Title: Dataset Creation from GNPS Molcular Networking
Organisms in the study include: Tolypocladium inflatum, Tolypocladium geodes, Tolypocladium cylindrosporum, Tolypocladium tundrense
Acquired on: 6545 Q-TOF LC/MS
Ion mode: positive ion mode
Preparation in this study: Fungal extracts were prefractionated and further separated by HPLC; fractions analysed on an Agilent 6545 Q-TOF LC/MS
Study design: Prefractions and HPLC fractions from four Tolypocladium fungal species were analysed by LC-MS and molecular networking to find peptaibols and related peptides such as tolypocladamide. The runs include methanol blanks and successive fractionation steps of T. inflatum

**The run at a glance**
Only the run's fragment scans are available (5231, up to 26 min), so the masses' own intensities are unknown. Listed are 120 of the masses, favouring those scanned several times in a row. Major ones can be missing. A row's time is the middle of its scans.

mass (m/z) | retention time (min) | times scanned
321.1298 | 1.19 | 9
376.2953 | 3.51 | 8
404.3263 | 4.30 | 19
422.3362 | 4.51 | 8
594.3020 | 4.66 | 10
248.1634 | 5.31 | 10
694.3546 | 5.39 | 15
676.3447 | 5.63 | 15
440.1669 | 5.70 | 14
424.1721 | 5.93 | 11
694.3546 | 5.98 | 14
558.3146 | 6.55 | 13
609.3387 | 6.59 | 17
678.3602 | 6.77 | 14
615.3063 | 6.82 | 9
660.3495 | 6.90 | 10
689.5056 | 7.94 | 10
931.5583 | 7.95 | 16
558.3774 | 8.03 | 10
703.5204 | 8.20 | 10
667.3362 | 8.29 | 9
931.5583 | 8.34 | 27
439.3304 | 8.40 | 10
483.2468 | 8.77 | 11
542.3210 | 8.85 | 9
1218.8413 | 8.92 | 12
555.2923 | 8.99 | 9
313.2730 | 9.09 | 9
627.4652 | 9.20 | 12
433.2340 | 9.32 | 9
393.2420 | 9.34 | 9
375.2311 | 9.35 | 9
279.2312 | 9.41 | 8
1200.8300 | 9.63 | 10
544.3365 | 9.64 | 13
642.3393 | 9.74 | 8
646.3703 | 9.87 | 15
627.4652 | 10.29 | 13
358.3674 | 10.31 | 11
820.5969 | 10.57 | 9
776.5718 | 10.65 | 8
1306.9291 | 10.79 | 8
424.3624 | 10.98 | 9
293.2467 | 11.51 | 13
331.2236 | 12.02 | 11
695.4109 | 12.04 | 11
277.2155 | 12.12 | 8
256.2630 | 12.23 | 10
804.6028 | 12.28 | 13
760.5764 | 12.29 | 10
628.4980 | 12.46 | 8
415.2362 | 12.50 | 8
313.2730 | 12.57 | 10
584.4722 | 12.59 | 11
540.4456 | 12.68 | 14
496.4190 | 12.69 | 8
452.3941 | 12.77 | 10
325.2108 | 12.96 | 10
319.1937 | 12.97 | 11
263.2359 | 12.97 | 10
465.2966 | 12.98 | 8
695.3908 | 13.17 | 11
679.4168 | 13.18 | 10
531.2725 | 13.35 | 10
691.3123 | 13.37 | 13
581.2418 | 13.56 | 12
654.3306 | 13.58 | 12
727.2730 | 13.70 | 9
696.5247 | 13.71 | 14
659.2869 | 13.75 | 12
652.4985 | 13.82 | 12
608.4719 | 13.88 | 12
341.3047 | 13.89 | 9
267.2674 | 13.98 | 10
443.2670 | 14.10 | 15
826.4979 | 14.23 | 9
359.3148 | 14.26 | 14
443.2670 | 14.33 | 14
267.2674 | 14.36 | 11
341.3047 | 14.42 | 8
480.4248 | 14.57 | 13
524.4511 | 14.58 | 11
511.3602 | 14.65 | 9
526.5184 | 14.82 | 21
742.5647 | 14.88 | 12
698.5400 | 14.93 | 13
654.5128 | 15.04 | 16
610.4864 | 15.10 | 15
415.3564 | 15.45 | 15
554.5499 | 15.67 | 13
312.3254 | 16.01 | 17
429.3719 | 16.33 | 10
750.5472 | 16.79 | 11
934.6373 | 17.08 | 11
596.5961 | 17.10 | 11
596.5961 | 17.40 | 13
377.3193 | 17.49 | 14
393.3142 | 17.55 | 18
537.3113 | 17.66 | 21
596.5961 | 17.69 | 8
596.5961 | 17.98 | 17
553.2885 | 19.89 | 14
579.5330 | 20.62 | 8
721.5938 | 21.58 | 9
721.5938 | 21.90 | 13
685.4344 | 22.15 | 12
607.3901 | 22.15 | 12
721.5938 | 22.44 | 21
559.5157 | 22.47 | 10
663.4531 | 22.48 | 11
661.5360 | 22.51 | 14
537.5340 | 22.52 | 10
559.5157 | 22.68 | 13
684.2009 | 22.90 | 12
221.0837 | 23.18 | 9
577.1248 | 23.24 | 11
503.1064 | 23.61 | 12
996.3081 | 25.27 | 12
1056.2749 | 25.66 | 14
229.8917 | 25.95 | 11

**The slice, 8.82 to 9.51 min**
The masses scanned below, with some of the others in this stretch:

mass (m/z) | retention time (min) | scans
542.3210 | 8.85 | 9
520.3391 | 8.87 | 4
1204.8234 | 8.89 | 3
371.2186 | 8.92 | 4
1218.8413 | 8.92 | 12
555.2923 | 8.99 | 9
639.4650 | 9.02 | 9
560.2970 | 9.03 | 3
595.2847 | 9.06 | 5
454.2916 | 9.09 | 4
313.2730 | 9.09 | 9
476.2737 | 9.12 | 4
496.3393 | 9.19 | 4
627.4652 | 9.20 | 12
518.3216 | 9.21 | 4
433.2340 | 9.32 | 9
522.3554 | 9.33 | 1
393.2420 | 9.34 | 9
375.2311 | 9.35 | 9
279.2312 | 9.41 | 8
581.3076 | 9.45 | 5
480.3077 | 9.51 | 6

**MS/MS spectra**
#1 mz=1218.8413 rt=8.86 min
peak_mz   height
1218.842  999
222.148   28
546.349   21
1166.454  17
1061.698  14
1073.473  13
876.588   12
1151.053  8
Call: Ion C62H112N11O13+, likely [M+H]+ of C62H111N11O13; structure open.

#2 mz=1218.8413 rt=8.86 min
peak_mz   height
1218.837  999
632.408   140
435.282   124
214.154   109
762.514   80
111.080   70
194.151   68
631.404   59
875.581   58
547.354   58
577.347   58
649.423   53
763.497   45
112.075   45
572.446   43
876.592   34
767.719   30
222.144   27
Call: Ion formula C62H112N11O13+; adduct and structure open. Confidence 0.99. Class: Peptidomimetics.
Peak assignments: 111.080 C7H11O+ | 112.075 C6H10NO+ | 194.151 C7H20N3O3+ | 222.144 C8H20N3O4+ | 1218.837 C62H112N11O13+ precursor

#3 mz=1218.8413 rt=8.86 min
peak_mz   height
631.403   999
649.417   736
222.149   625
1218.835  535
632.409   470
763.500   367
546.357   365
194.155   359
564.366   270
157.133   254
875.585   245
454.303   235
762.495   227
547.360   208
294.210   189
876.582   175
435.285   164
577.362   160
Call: [M+H]+ of C62H111N11O13; a weak lead is Leucinostatin A, CCC(=O)CC(O)CC(C)CC(NC(=O)C1CC(C)CN1C(=O)C=CC(C)CC)C(=O)NC(C(=O)NC(C)(C)C(=O)NC(CC(C)C)C(=O)NC(CC(C)C)C(=O)NC(C)(C)C(=O)NC(C)(C)C(=O)NCCC(=O)NC(C)CN(C)C)C(O)C(C)C or something close to it.

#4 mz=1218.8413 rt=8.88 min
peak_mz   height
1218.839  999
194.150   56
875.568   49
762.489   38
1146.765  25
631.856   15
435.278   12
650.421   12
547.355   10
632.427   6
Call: [M+H]+ of C62H111N11O13; a weak lead is CC=CCC(C)C(O)C1C(=O)NC(CC)C(=O)N(C)CC(=O)N(C)C(CC(C)C)C(=O)NC(C(C)C)C(=O)N(C)C(CC(C)C)C(=O)NC(CO)C(=O)NC(C)C(=O)N(C)C(CC(C)C)C(=O)N(C)C(CC(C)C)C(=O)N(C)C(C(C)C)C(=O)N1C or something close to it. Confidence 0.51. Class: Peptidomimetics.
Peak assignments: 194.150 C7H20N3O3+ | 1146.765 C58H102N10O13+• | 1218.839 C62H112N11O13+ precursor

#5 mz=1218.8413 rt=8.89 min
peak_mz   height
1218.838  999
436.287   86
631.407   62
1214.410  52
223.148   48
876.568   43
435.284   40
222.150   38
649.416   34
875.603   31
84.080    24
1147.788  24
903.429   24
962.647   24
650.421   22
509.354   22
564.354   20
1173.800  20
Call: [M+H]+ of C62H111N11O13; probably Leucinostatin A, CCC(=O)CC(O)CC(C)CC(NC(=O)C1CC(C)CN1C(=O)C=CC(C)CC)C(=O)NC(C(=O)NC(C)(C)C(=O)NC(CC(C)C)C(=O)NC(CC(C)C)C(=O)NC(C)(C)C(=O)NC(C)(C)C(=O)NCCC(=O)NC(C)CN(C)C)C(O)C(C)C or a near isomer. Confidence 0.83. Class: Peptidomimetics.
Peak assignments: 222.150 C13H20NO2+ | 223.148 C17H19+ | 436.287 C17H38N7O6+ | 1173.800 C61H107N9O13+• | 1218.838 C62H112N11O13+ precursor

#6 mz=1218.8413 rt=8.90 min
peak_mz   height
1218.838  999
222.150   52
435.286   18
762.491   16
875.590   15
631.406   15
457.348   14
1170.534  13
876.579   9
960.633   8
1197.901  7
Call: [M+H]+ of C62H111N11O13; probably Leucinostatin A, CCC(=O)CC(O)CC(C)CC(NC(=O)C1CC(C)CN1C(=O)C=CC(C)CC)C(=O)NC(C(=O)NC(C)(C)C(=O)NC(CC(C)C)C(=O)NC(CC(C)C)C(=O)NC(C)(C)C(=O)NC(C)(C)C(=O)NCCC(=O)NC(C)CN(C)C)C(O)C(C)C or a near isomer. Confidence 0.84. Class: Peptidomimetics.
Peak assignments: 222.150 C13H20NO2+ | 1218.838 C62H112N11O13+ precursor

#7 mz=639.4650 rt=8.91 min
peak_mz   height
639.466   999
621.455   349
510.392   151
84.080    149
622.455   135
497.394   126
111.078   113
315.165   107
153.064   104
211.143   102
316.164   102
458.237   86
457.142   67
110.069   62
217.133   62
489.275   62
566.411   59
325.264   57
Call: Losses from the precursor: H2O to 621.455. Fragments with one fitting formula: 84.080 C5H10N+. Often a marker: 84.080 (lysine or pipecolate immonium); isomers are possible.

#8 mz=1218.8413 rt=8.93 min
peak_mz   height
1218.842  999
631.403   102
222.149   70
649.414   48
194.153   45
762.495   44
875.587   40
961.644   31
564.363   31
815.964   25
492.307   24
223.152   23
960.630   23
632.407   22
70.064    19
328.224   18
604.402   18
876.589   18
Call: [M+H]+ of C62H111N11O13. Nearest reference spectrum Leucinostatin A, CCC(=O)CC(O)CC(C)CC(NC(=O)C1CC(C)CN1C(=O)C=CC(C)CC)C(=O)NC(C(=O)NC(C)(C)C(=O)NC(CC(C)C)C(=O)NC(CC(C)C)C(=O)NC(C)(C)C(=O)NC(C)(C)C(=O)NCCC(=O)NC(C)CN(C)C)C(O)C(C)C; the fit is partial, so an isomer is as likely. Class: Peptidomimetics.
Peak assignments: 194.153 C12H20NO+ | 222.149 C13H20NO2+ | 1218.842 C62H112N11O13+ precursor

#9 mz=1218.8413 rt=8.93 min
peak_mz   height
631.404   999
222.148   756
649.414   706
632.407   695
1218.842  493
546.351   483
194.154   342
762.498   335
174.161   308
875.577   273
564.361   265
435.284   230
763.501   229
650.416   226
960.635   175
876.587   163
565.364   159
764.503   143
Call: Level 2: Leucinostatin A | C62H111N11O13 | [M+H]+ | CCC(=O)CC(O)CC(C)CC(NC(=O)C1CC(C)CN1C(=O)C=CC(C)CC)C(=O)NC(C(=O)NC(C)(C)C(=O)NC(CC(C)C)C(=O)NC(CC(C)C)C(=O)NC(C)(C)C(=O)NC(C)(C)C(=O)NCCC(=O)NC(C)CN(C)C)C(O)C(C)C Stereochemistry is not determined.
Peak assignments: 174.161 C8H20N3O+ | 194.154 C12H20NO+ | 222.148 C13H20NO2+ | 1218.842 C62H112N11O13+ precursor

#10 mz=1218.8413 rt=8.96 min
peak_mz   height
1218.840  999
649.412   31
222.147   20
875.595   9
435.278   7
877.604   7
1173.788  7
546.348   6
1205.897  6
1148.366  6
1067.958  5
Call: Ion formula C62H112N11O13+; adduct and structure open.

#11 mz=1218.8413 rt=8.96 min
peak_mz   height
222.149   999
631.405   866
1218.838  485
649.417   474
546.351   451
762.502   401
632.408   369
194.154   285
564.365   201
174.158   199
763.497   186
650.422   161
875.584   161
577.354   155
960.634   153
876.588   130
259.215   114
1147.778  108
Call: Formula C62H111N11O13, ion [M+H]+. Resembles Leucinostatin A (CCC(=O)CC(O)CC(C)CC(NC(=O)C1CC(C)CN1C(=O)C=CC(C)CC)C(=O)NC(C(=O)NC(C)(C)C(=O)NC(CC(C)C)C(=O)NC(CC(C)C)C(=O)NC(C)(C)C(=O)NC(C)(C)C(=O)NCCC(=O)NC(C)CN(C)C)C(O)C(C)C) but not peak for peak; possibly an isomer.
Peak assignments: 194.154 C12H20NO+ | 222.149 C13H20NO2+ | 1218.838 C62H112N11O13+ precursor

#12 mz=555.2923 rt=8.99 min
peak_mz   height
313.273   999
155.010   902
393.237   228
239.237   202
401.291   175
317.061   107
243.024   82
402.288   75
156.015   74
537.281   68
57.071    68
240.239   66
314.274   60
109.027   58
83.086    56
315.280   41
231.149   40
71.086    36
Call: Probably LPI 16:0, C25H49O12P, as [M+H-H2O]+. Confidence 0.79.
Peak assignments: 57.071 C4H9+ | 83.086 C6H11+ | 155.010 C3H8O5P+ | 239.237 C16H31O+ | 313.273 C19H37O3+ | 317.061 C9H18O10P+ | 401.291 C22H41O6+ | 537.281 C25H46O10P+ (loss of H2O)

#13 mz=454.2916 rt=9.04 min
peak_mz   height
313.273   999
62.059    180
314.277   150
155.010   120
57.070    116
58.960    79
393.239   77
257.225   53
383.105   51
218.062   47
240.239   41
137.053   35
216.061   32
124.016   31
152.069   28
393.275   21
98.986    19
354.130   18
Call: lysophosphatidylethanolamine; LPE 16:0; C21H44NO7P; [M+H]+.
Peak assignments: 57.070 C4H9+ | 62.059 C2H8NO+ | 155.010 C3H8O5P+ | 257.225 C19H29+ | 313.273 C19H37O3+ | 393.239 C19H38O6P+ (loss of C2H7NO)

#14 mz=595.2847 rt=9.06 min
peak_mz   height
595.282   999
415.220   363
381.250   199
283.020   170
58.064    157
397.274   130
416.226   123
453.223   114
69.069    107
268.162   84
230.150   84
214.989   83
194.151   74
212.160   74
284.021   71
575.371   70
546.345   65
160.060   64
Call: Tentatively the lipid LPI 16:0 (C25H49O12P, [M+Na]+). A better scan would help confirm this. Confidence 0.54.
Peak assignments: 415.220 C19H37NaO6P+ | 595.282 C25H49NaO12P+ precursor

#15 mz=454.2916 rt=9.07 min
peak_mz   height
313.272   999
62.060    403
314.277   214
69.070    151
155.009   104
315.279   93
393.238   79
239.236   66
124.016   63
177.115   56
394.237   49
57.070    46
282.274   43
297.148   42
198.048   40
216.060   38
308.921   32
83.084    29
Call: LPE 16:0, C21H44NO7P, [M+H]+; lysophosphatidylethanolamine by its class-specific fragments.
Peak assignments: 57.070 C4H9+ | 62.060 C2H8NO+ | 69.070 C5H9+ | 124.016 C2H7NO3P+ | 155.009 C3H8O5P+ | 239.236 C16H31O+ | 313.272 C19H37O3+ | 393.238 C19H38O6P+ (loss of C2H7NO) | 394.237 C18H37NO6P+ (loss of C3H8O)

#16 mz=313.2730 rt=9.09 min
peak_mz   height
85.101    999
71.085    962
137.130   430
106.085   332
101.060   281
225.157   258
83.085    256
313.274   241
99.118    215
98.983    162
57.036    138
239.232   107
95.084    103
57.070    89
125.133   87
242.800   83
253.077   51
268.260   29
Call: Ion formula C19H37O3+; adduct and structure open. Confidence 0.98.
Peak assignments: 57.070 C4H9+ | 71.085 C5H11+ | 83.085 C6H11+ | 85.101 C6H13+ | 101.060 C5H9O2+ | 125.133 C9H17+ | 313.274 C19H37O3+ precursor

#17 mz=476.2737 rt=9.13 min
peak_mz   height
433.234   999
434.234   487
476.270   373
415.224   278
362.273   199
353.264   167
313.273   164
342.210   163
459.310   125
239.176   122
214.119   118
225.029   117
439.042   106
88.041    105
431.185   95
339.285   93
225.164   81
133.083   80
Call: Elutes with scan 13, and together they fit one molecule, C21H44NO7P, as [M+H]+ there and [M+Na]+ here. Probably LPE 16:0, C21H44NO7P, as [M+Na]+. Confidence 0.80.
Peak assignments: 225.164 C17H21+ | 313.273 C19H37O3+ | 339.285 C19H40NaO3+ | 353.264 C19H38NaO4+ | 415.224 C19H37NaO6P+ (loss of C2H7NO) | 433.234 C19H39NaO7P+ (loss of C2H5N) | 476.270 C21H44NNaO7P+ precursor

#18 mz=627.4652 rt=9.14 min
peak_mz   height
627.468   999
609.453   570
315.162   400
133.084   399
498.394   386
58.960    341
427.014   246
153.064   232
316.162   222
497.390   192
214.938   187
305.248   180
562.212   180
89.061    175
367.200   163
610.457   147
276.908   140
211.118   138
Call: Losses from the precursor: H2O to 609.453.

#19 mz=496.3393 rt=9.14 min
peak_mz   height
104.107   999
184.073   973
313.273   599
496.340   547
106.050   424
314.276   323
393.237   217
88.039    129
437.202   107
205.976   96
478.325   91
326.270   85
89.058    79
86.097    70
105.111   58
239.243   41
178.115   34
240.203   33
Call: [M+H]+ of LPC 16:0, C24H50NO7P (rule-based lipid annotation).
Peak assignments: 88.039 C3H6NO2+ | 104.107 C5H14NO+ | 106.050 C3H8NO3+ | 184.073 C5H15NO4P+ | 313.273 C19H37O3+ | 326.270 C19H36NO3+ | 393.237 C19H38O6P+ | 496.340 C24H51NO7P+ precursor

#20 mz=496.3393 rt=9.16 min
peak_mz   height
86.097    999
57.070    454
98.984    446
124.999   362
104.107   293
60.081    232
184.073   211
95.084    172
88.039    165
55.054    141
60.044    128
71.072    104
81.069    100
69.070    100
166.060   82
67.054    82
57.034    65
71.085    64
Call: Ion formula C24H51NO7P+; adduct and structure open. Confidence 1.00.
Peak assignments: 55.054 C4H7+ | 57.034 C3H5O+ | 57.070 C4H9+ | 60.044 C2H6NO+ | 60.081 C3H10N+ | 67.054 C5H7+ | 69.070 C5H9+ | 71.085 C5H11+ | 81.069 C6H9+ | 86.097 C5H12N+ | 88.039 C3H6NO2+ | 98.984 H4O4P+ | 104.107 C5H14NO+ | 124.999 C2H6O4P+ | 184.073 C5H15NO4P+

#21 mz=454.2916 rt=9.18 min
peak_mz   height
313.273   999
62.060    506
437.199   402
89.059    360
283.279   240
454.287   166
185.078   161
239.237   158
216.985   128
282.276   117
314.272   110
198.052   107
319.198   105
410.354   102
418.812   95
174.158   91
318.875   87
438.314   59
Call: lysophosphatidylethanolamine; LPE 16:0; C21H44NO7P; [M+H]+. The spectrum gives chain length, not branching or attachment site.
Peak assignments: 62.060 C2H8NO+ | 89.059 C4H9O2+ | 198.052 C5H13NO5P+ | 239.237 C16H31O+ | 313.273 C19H37O3+ | 454.287 C21H45NO7P+ precursor

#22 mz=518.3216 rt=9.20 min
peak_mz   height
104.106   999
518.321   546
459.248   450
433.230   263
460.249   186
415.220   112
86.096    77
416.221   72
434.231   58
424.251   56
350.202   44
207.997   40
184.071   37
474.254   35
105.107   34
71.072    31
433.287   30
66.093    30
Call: Comes out with scan 19, and the two masses fit one molecule, C24H50NO7P, as [M+H]+ there and [M+Na]+ here. Level 3: C24H50NO7P | [M+Na]+ | LPC 16:0 or isomer. Class: lysophosphatidylcholine.
Peak assignments: 86.096 C5H12N+ | 104.106 C5H14NO+ | 415.220 C19H37NaO6P+ | 459.248 C21H41NaO7P+ (loss of C3H9N) | 518.321 C24H50NNaO7P+ precursor

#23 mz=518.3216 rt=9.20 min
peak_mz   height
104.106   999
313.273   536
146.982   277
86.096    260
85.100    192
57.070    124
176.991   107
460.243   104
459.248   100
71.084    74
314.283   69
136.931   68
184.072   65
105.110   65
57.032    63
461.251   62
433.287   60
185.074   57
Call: Elutes with scan 19, and the two masses fit one molecule, C24H50NO7P, as [M+H]+ there and [M+Na]+ here. Level 3: C24H50NO7P | [M+Na]+ | LPC 16:0 or isomer. The spectrum gives chain length, not branching or attachment site. Belongs to lysophosphatidylcholine.
Peak assignments: 57.070 C4H9+ | 85.100 C6H13+ | 86.096 C5H12N+ | 104.106 C5H14NO+ | 146.982 C2H5NaO4P+ | 176.991 C3H7NaO5P+ | 313.273 C19H37O3+ | 459.248 C21H41NaO7P+ (loss of C3H9N)

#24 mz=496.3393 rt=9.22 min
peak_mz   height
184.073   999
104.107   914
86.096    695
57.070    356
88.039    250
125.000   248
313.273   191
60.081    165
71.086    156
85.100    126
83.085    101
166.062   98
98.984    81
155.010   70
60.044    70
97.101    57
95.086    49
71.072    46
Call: Level 3: LPC 16:0 | C24H50NO7P | [M+H]+. The spectrum gives chain length, not branching or attachment site.
Peak assignments: 57.070 C4H9+ | 60.044 C2H6NO+ | 60.081 C3H10N+ | 71.086 C5H11+ | 83.085 C6H11+ | 85.100 C6H13+ | 86.096 C5H12N+ | 88.039 C3H6NO2+ | 95.086 C7H11+ | 97.101 C7H13+ | 98.984 H4O4P+ | 104.107 C5H14NO+ | 125.000 C2H6O4P+ | 155.010 C3H8O5P+ | 166.062 C5H13NO3P+ | 184.073 C5H15NO4P+ | 313.273 C19H37O3+

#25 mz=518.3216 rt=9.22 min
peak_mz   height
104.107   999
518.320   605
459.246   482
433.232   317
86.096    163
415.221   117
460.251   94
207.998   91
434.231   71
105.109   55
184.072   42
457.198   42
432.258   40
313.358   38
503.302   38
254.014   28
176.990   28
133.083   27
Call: Elutes with scan 19, and together they fit one molecule, C24H50NO7P, as [M+H]+ there and [M+Na]+ here. [M+Na]+ of C24H50NO7P. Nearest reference: LPC 16:0; the fit is partial. Class: lysophosphatidylcholine.
Peak assignments: 86.096 C5H12N+ | 104.107 C5H14NO+ | 415.221 C19H37NaO6P+ | 459.246 C21H41NaO7P+ (loss of C3H9N) | 518.320 C24H50NNaO7P+ precursor

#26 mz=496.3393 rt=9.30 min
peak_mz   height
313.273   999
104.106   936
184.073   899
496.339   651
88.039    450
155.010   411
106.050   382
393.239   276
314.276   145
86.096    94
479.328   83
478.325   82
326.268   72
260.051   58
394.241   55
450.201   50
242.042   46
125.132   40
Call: [M+H]+ of LPC 16:0, C24H50NO7P (rule-based lipid annotation).
Peak assignments: 86.096 C5H12N+ | 88.039 C3H6NO2+ | 104.106 C5H14NO+ | 106.050 C3H8NO3+ | 155.010 C3H8O5P+ | 184.073 C5H15NO4P+ | 242.042 C6H13NO7P+ | 313.273 C19H37O3+ | 326.268 C19H36NO3+ | 393.239 C19H38O6P+ | 496.339 C24H51NO7P+ precursor

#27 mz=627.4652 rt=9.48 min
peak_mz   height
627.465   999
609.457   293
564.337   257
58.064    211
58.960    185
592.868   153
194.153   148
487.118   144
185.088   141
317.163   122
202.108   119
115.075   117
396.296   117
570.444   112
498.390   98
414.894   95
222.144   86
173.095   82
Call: Losses from the precursor: H2O to 609.457. Fragments with one fitting formula: 115.075 C6H11O2+, 58.064 C3H8N+.

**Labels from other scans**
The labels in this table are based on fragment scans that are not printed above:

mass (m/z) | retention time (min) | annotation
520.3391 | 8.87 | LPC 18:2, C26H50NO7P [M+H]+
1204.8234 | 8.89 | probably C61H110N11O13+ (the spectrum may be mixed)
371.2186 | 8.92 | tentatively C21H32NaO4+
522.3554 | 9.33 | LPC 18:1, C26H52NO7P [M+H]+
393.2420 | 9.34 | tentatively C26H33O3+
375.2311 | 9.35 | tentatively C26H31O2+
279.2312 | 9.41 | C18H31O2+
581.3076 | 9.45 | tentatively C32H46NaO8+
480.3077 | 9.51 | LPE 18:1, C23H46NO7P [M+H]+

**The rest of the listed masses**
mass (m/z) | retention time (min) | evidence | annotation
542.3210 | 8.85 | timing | probably [M+Na]+ of the molecule that gives 520.3391 (LPC 18:2)
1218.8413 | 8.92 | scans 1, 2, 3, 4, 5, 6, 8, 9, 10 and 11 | likely Leucinostatin A or an isomer, C62H111N11O13 [M+H]+
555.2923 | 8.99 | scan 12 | likely LPI 16:0, C25H49O12P [M+H-H2O]+
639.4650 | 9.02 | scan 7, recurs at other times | not assigned (perhaps background, or a peak's tail)
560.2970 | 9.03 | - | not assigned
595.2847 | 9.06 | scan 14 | tentatively LPI 16:0, C25H49O12P [M+Na]+
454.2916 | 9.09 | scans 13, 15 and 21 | LPE 16:0, C21H44NO7P [M+H]+
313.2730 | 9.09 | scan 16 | C19H37O3+
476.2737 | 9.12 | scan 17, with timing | probably [M+Na]+ of the molecule that gives 454.2916 (LPE 16:0)
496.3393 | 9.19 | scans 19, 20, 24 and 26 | LPC 16:0, C24H50NO7P [M+H]+
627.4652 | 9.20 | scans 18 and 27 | not assigned
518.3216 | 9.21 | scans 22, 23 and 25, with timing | probably [M+Na]+ of the molecule that gives 496.3393 (LPC 16:0)
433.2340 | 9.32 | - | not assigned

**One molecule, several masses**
- At 8.87 min, 2 masses probably come from one molecule, LPC 18:2 (C26H50NO7P): 520.3391 [M+H]+ and 542.3210 [M+Na]+.
- At 9.09 min, 2 masses probably come from one molecule, LPE 16:0 (C21H44NO7P): 454.2916 [M+H]+ and 476.2737 [M+Na]+.
- At 9.19 min, 2 masses probably come from one molecule, LPC 16:0 (C24H50NO7P): 496.3393 [M+H]+ and 518.3216 [M+Na]+.